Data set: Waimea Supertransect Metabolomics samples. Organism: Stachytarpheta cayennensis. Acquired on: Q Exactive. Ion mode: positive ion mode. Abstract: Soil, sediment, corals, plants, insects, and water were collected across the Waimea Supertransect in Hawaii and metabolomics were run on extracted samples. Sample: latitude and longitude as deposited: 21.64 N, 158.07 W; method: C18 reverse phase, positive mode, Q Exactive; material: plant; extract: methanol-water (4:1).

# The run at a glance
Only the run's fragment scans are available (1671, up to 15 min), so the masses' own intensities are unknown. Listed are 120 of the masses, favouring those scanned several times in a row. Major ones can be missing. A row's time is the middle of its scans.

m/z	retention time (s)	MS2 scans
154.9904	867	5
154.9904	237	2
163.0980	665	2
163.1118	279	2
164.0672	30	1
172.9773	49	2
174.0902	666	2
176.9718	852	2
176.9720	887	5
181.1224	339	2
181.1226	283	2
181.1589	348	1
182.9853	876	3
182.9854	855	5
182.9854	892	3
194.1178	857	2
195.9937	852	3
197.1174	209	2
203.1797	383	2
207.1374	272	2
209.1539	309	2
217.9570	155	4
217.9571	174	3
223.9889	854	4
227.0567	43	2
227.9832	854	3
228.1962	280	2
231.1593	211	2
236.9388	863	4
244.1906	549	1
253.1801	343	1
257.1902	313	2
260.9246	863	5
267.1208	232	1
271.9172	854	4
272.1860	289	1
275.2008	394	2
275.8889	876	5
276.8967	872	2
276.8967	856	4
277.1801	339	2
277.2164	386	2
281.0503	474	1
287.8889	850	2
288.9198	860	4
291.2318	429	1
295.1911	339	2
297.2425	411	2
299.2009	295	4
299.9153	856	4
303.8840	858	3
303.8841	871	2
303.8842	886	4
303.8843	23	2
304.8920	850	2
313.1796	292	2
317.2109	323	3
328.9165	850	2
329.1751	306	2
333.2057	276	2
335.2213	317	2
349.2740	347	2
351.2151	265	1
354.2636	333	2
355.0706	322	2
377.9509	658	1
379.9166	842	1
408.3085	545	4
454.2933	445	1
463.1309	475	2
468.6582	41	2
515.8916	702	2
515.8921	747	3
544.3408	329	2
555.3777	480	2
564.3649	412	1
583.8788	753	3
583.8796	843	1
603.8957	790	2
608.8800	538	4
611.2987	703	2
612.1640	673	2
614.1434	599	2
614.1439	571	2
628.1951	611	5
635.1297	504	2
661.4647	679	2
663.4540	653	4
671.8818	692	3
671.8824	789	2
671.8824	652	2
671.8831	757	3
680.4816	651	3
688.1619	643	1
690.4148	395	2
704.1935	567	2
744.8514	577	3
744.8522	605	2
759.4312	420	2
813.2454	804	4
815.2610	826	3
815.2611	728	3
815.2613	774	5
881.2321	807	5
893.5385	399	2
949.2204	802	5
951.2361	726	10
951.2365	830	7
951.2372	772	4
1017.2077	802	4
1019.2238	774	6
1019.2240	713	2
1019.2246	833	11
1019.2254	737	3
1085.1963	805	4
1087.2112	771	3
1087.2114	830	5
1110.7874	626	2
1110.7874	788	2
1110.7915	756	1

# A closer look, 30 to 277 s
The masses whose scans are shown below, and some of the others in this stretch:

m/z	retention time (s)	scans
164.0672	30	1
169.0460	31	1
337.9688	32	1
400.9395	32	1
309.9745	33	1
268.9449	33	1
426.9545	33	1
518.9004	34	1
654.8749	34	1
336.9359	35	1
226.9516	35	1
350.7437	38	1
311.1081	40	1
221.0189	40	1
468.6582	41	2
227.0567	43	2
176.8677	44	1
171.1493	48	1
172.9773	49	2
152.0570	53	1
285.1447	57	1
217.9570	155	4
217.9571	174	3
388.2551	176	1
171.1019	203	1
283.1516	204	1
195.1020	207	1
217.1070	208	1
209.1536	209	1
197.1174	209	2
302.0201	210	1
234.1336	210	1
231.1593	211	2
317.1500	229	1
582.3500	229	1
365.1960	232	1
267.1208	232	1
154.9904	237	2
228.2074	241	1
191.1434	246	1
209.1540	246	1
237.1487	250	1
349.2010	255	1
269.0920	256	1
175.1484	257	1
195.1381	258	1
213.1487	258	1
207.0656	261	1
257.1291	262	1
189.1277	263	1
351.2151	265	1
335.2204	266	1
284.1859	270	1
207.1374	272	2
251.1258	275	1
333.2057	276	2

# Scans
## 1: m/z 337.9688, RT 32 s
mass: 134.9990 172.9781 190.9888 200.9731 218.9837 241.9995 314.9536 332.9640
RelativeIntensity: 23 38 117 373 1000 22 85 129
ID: Reads as inorganic or metal-containing ion.

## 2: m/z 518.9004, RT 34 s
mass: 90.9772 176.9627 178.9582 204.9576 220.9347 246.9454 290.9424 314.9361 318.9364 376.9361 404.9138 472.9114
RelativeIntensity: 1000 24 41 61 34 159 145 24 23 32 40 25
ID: Reads as inorganic or metal-containing ion.

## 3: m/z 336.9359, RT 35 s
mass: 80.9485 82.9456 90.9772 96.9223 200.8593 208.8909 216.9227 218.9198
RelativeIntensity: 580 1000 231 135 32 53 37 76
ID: Reads as inorganic or metal-containing ion.

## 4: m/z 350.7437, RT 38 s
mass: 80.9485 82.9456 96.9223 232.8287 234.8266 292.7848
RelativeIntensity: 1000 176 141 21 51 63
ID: Reads as inorganic or metal-containing ion.

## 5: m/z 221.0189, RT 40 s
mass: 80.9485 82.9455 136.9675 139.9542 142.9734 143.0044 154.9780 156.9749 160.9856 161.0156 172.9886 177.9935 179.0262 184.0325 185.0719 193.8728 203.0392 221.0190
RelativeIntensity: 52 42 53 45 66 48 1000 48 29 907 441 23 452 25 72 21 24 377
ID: Tentative composition C5H11NaO6P+. This ion alone may not settle the call. Much of the strong signal is not assigned to this ion.

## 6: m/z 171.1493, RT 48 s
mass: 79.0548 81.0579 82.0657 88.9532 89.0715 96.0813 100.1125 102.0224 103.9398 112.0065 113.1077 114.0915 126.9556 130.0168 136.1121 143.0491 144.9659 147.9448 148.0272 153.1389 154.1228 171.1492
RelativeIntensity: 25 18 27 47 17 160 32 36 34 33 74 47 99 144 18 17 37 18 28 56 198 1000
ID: Likely formula C9H18N2O ([M+H]+, ion C9H19N2O+).
Peaks: 79.0548 = C6H7+; 82.0657 = C5H8N+ (loss of C4H11NO); 89.0715 = C3H9N2O+ (loss of C6H10); 96.0813 = C6H10N+ (loss of C3H9NO); 100.1125 = C6H14N+ (loss of C3H5NO); 113.1077 = C6H13N2+ (loss of C3H6O); 114.0915 = C6H12NO+ (loss of C3H7N); 136.1121 = C9H14N+ (loss of H2O + NH3); 153.1389 = C9H17N2+ (loss of H2O); 154.1228 = C9H16NO+ (loss of NH3); 171.1492 = C9H19N2O+ precursor

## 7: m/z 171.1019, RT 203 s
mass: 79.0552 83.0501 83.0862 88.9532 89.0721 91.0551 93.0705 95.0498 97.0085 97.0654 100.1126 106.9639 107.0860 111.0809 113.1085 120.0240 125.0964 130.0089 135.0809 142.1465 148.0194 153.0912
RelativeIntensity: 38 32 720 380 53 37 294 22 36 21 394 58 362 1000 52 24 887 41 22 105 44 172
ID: Likely formula C9H14O3 ([M+H]+, ion C9H15O3+). Class: Lactones.
Peaks: 83.0862 = C6H11+ (loss of C3H4O3); 93.0705 = C7H9+ (loss of C2H6O3); 107.0860 = C8H11+ (loss of CH2O2 + H2O); 111.0809 = C7H11O+ (loss of C2H4O2); 125.0964 = C8H13O+ (loss of CH2O2); 153.0912 = C9H13O2+ (loss of H2O)

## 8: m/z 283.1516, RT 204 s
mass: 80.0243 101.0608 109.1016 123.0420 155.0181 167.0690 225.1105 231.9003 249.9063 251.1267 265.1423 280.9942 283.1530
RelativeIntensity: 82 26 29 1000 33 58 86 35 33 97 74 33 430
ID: Composition C13H24NaO5+; not identified further. A better scan would help confirm this.
Peaks: 123.0420 = C5H8NaO2+; 167.0690 = C7H12NaO3+; 225.1105 = C10H18NaO4+ (loss of C3H6O); 251.1267 = C12H20NaO4+ (loss of CH4O); 265.1423 = C13H22NaO4+ (loss of H2O); 283.1530 = C13H24NaO5+ precursor

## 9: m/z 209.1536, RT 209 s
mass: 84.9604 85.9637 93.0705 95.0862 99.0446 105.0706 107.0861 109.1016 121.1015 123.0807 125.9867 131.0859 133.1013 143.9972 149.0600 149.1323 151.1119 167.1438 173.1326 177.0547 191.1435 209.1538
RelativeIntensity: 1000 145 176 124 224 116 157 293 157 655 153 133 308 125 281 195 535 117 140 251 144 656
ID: Likely formula C13H20O2 ([M+H]+, ion C13H21O2+).
Chance of each structure for C13H20O2 [M+H]+: CC(=O)C=CC12OC1(C)CCCC2(C)C 0.10; CC(=O)C=CC1C(C)=CC(O)CC1(C)C 0.06; none of these 0.84
Peaks: 93.0705 = C7H9+; 95.0862 = C7H11+; 99.0446 = C5H7O2+; 105.0706 = C8H9+; 107.0861 = C8H11+; 109.1016 = C8H13+; 121.1015 = C9H13+ (loss of C4H8O2); 123.0807 = C8H11O+ (loss of C5H10O); 131.0859 = C10H11+; 133.1013 = C10H13+ (loss of C3H8O2); 149.1323 = C11H17+ (loss of C2H4O2); 151.1119 = C10H15O+ (loss of C3H6O); 167.1438 = C11H19O+ (loss of C2H2O); 173.1326 = C13H17+ (loss of 2 H2O); 191.1435 = C13H19O+ (loss of H2O); 209.1538 = C13H21O2+ precursor

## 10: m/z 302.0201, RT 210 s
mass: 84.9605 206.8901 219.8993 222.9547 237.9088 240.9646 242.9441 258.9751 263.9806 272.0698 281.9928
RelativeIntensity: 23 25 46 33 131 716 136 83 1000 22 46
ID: Reads as inorganic or metal-containing ion.

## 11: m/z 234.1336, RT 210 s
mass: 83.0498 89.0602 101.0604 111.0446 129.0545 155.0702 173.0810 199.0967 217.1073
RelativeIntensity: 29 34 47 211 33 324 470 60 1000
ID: Composition C10H20NO5+; not identified further.
Peaks: 101.0604 = C5H9O2+; 111.0446 = C6H7O2+; 155.0702 = C8H11O3+; 173.0810 = C8H13O4+ (loss of C2H7NO); 199.0967 = C10H15O4+ (loss of H2O + NH3); 217.1073 = C10H17O5+ (loss of NH3)

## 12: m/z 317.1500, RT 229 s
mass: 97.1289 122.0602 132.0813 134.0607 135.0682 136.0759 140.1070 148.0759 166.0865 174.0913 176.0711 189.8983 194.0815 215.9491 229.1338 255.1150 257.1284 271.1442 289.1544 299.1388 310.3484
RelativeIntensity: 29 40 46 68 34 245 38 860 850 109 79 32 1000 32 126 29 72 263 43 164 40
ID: Composition C17H21N2O4+; not identified further.
Peaks: 132.0813 = C9H10N+; 134.0607 = C8H8NO+; 136.0759 = C8H10NO+; 148.0759 = C9H10NO+; 166.0865 = C9H12NO2+; 174.0913 = C11H12NO+; 176.0711 = C10H10NO2+; 194.0815 = C10H12NO3+; 229.1338 = C14H17N2O+ (loss of C3H4O3); 257.1284 = C15H17N2O2+ (loss of C2H4O2); 271.1442 = C16H19N2O2+ (loss of CH2O2); 289.1544 = C16H21N2O3+ (loss of CO); 299.1388 = C17H19N2O3+ (loss of H2O)

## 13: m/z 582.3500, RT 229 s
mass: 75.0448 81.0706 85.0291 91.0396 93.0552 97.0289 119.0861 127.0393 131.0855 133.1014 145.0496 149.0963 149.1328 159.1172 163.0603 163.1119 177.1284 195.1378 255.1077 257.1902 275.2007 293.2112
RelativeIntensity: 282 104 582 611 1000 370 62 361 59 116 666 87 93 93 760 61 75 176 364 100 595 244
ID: Likely formula C27H48O12 ([M+NH4]+, ion C27H52NO12+).
Peaks: 75.0448 = C3H7O2+; 81.0706 = C6H9+; 85.0291 = C4H5O2+; 91.0396 = C3H7O3+; 93.0552 = C3H9O3+; 97.0289 = C5H5O2+; 119.0861 = C9H11+; 127.0393 = C6H7O3+; 131.0855 = C10H11+; 133.1014 = C10H13+; 145.0496 = C6H9O4+; 149.0963 = C10H13O+; 149.1328 = C11H17+; 159.1172 = C12H15+; 163.0603 = C6H11O5+; 163.1119 = C11H15O+; 177.1284 = C12H17O+; 195.1378 = C12H19O2+; 255.1077 = C9H19O8+; 257.1902 = C18H25O+; 275.2007 = C18H27O2+; 293.2112 = C18H29O3+

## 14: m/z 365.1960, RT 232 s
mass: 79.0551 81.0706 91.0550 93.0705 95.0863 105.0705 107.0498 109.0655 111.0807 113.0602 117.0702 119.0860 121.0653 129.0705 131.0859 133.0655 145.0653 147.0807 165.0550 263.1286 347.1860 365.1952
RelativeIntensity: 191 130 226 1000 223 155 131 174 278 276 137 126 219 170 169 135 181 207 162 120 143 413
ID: Composition C20H29O6+; not identified further.
Peaks: 79.0551 = C6H7+; 81.0706 = C6H9+; 91.0550 = C7H7+; 93.0705 = C7H9+; 95.0863 = C7H11+; 105.0705 = C8H9+; 107.0498 = C7H7O+; 109.0655 = C7H9O+; 111.0807 = C7H11O+; 113.0602 = C6H9O2+; 117.0702 = C9H9+; 119.0860 = C9H11+; 121.0653 = C8H9O+; 129.0705 = C10H9+; 131.0859 = C10H11+; 133.0655 = C9H9O+; 145.0653 = C10H9O+; 147.0807 = C10H11O+; 165.0550 = C9H9O3+; 263.1286 = C15H19O4+; 347.1860 = C20H27O5+ (loss of H2O); 365.1952 = C20H29O6+ precursor

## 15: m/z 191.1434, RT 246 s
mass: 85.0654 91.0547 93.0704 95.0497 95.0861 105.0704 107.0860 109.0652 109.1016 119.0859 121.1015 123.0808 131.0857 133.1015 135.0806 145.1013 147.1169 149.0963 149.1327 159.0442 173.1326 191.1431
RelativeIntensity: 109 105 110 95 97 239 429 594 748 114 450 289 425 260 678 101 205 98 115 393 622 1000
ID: Composition C13H19O+; not identified further.
Peaks: 85.0654 = C5H9O+; 91.0547 = C7H7+; 93.0704 = C7H9+ (loss of C6H10O); 95.0497 = C6H7O+ (loss of C7H12); 95.0861 = C7H11+ (loss of C6H8O); 105.0704 = C8H9+ (loss of C5H10O); 107.0860 = C8H11+ (loss of C5H8O); 109.0652 = C7H9O+ (loss of C6H10); 109.1016 = C8H13+ (loss of C5H6O); 119.0859 = C9H11+ (loss of C4H8O); 121.1015 = C9H13+ (loss of C4H6O); 123.0808 = C8H11O+ (loss of C5H8); 131.0857 = C10H11+ (loss of C3H8O); 133.1015 = C10H13+ (loss of C3H6O); 135.0806 = C9H11O+ (loss of C4H8); 145.1013 = C11H13+ (loss of C2H6O); 147.1169 = C11H15+ (loss of C2H4O); 149.0963 = C10H13O+ (loss of C3H6); 149.1327 = C11H17+ (loss of C2H2O); 173.1326 = C13H17+ (loss of H2O); 191.1431 = C13H19O+ precursor

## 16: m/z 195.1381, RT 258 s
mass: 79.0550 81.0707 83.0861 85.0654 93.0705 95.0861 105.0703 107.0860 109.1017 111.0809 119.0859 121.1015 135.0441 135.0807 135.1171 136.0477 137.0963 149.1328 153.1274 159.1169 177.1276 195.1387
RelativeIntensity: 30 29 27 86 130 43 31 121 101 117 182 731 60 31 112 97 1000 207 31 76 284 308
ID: Composition C12H19O2+; not identified further.
Peaks: 85.0654 = C5H9O+; 93.0705 = C7H9+; 95.0861 = C7H11+; 107.0860 = C8H11+ (loss of C4H8O2); 109.1017 = C8H13+ (loss of C4H6O2); 111.0809 = C7H11O+ (loss of C5H8O); 119.0859 = C9H11+ (loss of C3H8O2); 121.1015 = C9H13+ (loss of C3H6O2); 135.1171 = C10H15+ (loss of C2H4O2); 137.0963 = C9H13O+ (loss of C3H6O); 149.1328 = C11H17+ (loss of CH2O2); 159.1169 = C12H15+ (loss of 2 H2O); 177.1276 = C12H17O+ (loss of H2O); 195.1387 = C12H19O2+ precursor

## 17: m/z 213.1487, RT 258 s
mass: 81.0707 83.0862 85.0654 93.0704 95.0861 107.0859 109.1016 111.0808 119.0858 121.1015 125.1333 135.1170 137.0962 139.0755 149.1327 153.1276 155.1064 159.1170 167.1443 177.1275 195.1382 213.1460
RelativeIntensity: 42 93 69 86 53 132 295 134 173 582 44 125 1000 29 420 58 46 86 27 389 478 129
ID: Level 3: related to the [M+H]+ ion of Loliolide, CC1(C)CC(O)CC2(C)OC(=O)C=C12, with +CH4 (+16.0313 Da). Likely C12H20O3, observed as [M+H]+. The scaffold is a hypothesis.
Peaks: 81.0707 = C6H9+; 93.0704 = C7H9+; 95.0861 = C7H11+; 107.0859 = C8H11+; 109.1016 = C8H13+; 111.0808 = C7H11O+; 119.0858 = C9H11+; 121.1015 = C9H13+ (loss of C3H8O3); 125.1333 = C9H17+ (loss of C3H4O3); 135.1170 = C10H15+ (loss of C2H6O3); 137.0962 = C9H13O+ (loss of C3H8O2); 139.0755 = C8H11O2+ (loss of C4H10O); 149.1327 = C11H17+ (loss of CH2O2 + H2O); 153.1276 = C10H17O+ (loss of C2H4O2); 159.1170 = C12H15+ (loss of 3 H2O); 167.1443 = C11H19O+ (loss of CH2O2); 177.1275 = C12H17O+ (loss of 2 H2O); 195.1382 = C12H19O2+ (loss of H2O)

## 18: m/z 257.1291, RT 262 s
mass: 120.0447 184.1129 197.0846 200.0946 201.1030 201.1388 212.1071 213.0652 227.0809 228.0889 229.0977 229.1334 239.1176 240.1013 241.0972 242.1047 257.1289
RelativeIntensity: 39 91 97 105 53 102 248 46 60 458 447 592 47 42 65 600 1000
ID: Composition C15H17N2O2+; not identified further.
Peaks: 120.0447 = C7H6NO+; 184.1129 = C13H14N+ (loss of C2H3NO2); 197.0846 = C13H11NO+•; 200.0946 = C12H12N2O+•; 201.1030 = C12H13N2O+ (loss of C3H4O); 201.1388 = C13H17N2+ (loss of C2O2); 212.1071 = C14H14NO+ (loss of CH3NO); 229.0977 = C13H13N2O2+ (loss of C2H4); 229.1334 = C14H17N2O+ (loss of CO); 239.1176 = C15H15N2O+ (loss of H2O); 241.0972 = C14H13N2O2+ (loss of CH4); 242.1047 = C14H14N2O2+•; 257.1289 = C15H17N2O2+ precursor

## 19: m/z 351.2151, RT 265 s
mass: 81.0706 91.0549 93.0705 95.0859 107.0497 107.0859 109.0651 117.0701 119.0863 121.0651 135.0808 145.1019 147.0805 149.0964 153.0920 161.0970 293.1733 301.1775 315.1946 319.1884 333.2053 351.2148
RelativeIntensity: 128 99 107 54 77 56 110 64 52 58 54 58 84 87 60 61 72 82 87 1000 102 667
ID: Neutral losses: H2O to 333.2053. Small ions: 153.0920 C9H13O2+, 145.1019 C11H13+, 135.0808 C9H11O+, 121.0651 C8H9O+, 119.0863 C9H11+, 117.0701 C9H9+, 109.0651 C7H9O+, 107.0859 C8H11+, 107.0497 C7H7O+, 95.0859 C7H11+, 93.0705 C7H9+, 91.0549 C7H7+, 81.0706 C6H9+. Tentative formulas, best first: C18H32NaO5+ 0.33. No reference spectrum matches.

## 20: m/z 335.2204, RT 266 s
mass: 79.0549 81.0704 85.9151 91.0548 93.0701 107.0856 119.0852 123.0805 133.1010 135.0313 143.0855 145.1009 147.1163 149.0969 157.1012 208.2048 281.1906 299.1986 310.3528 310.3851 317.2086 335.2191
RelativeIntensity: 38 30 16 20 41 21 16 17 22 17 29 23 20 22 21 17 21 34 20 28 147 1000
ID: Tentative composition C18H32NaO4+.
Peaks: 79.0549 = C6H7+; 81.0704 = C6H9+; 91.0548 = C7H7+; 93.0701 = C7H9+; 107.0856 = C8H11+; 119.0852 = C9H11+; 123.0805 = C8H11O+; 133.1010 = C10H13+; 143.0855 = C11H11+; 145.1009 = C11H13+; 149.0969 = C10H13O+; 157.1012 = C12H13+; 317.2086 = C18H30NaO3+ (loss of H2O); 335.2191 = C18H32NaO4+ precursor

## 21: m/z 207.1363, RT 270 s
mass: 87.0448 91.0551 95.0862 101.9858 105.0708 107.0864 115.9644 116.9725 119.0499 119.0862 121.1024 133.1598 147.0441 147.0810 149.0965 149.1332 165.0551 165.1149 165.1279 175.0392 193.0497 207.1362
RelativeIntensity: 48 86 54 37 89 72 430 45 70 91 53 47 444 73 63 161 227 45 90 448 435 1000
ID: Small ions: 165.1279 C11H17O+, 149.0965 C10H13O+, 95.0862 C7H11+, 87.0448 C4H7O2+. No formula scored well. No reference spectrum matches.

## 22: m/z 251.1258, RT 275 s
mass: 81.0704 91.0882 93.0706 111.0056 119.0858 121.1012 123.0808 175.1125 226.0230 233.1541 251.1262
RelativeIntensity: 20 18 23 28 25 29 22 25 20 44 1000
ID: Tentative composition C12H20NaO4+. This ion alone may not settle the call.
Peaks: 81.0704 = C6H9+; 93.0706 = C7H9+; 111.0056 = C3H4NaO3+; 119.0858 = C9H11+; 121.1012 = C9H13+; 123.0808 = C8H11O+; 175.1125 = C12H15O+; 251.1262 = C12H20NaO4+ precursor

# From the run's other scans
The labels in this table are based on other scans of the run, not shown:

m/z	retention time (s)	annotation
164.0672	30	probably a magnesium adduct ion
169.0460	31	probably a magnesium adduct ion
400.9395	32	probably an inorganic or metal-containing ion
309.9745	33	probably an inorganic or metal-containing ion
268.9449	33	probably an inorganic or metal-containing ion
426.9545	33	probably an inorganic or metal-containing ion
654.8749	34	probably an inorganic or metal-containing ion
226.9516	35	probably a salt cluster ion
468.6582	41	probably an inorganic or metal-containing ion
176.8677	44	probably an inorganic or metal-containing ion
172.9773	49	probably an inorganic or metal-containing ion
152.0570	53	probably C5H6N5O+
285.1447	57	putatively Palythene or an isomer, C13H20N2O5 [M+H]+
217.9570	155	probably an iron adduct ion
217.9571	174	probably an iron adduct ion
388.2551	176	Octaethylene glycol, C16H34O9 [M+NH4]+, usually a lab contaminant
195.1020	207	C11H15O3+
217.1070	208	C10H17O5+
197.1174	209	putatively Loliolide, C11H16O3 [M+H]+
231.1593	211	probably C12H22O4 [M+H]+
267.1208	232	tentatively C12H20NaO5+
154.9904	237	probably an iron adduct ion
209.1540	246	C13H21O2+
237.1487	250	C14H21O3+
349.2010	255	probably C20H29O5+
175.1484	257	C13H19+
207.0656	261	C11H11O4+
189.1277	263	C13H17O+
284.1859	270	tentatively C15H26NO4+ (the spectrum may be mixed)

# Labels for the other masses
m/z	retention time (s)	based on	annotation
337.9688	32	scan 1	probably an inorganic or metal-containing ion
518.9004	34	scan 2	probably an inorganic or metal-containing ion
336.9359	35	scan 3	probably an inorganic or metal-containing ion
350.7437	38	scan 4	probably an inorganic or metal-containing ion
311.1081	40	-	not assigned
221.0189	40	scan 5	tentatively C5H11NaO6P+ (the spectrum may be mixed)
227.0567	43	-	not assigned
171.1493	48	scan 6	probably C9H18N2O [M+H]+
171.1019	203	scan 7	probably C9H14O3 [M+H]+
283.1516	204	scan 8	probably C13H24NaO5+
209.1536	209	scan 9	probably C13H20O2 [M+H]+
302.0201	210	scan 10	probably an inorganic or metal-containing ion
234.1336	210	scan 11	C10H20NO5+
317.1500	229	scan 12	C17H21N2O4+
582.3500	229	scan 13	probably C27H48O12 [M+NH4]+
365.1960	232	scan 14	C20H29O6+
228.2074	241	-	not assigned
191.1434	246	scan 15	C13H19O+
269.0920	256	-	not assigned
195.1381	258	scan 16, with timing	probably [M+H-H2O]+ of the molecule that gives 213.1487 (C12H20O3)
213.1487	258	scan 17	probably C12H20O3 [M+H]+
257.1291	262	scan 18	C15H17N2O2+
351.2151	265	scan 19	not assigned
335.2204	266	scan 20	tentatively C18H32NaO4+
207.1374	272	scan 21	not assigned
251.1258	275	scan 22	tentatively C12H20NaO4+
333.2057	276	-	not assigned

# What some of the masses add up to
- At 258 s, 2 masses probably come from one molecule, C12H20O3: 213.1487 [M+H]+ and 195.1381 [M+H-H2O]+.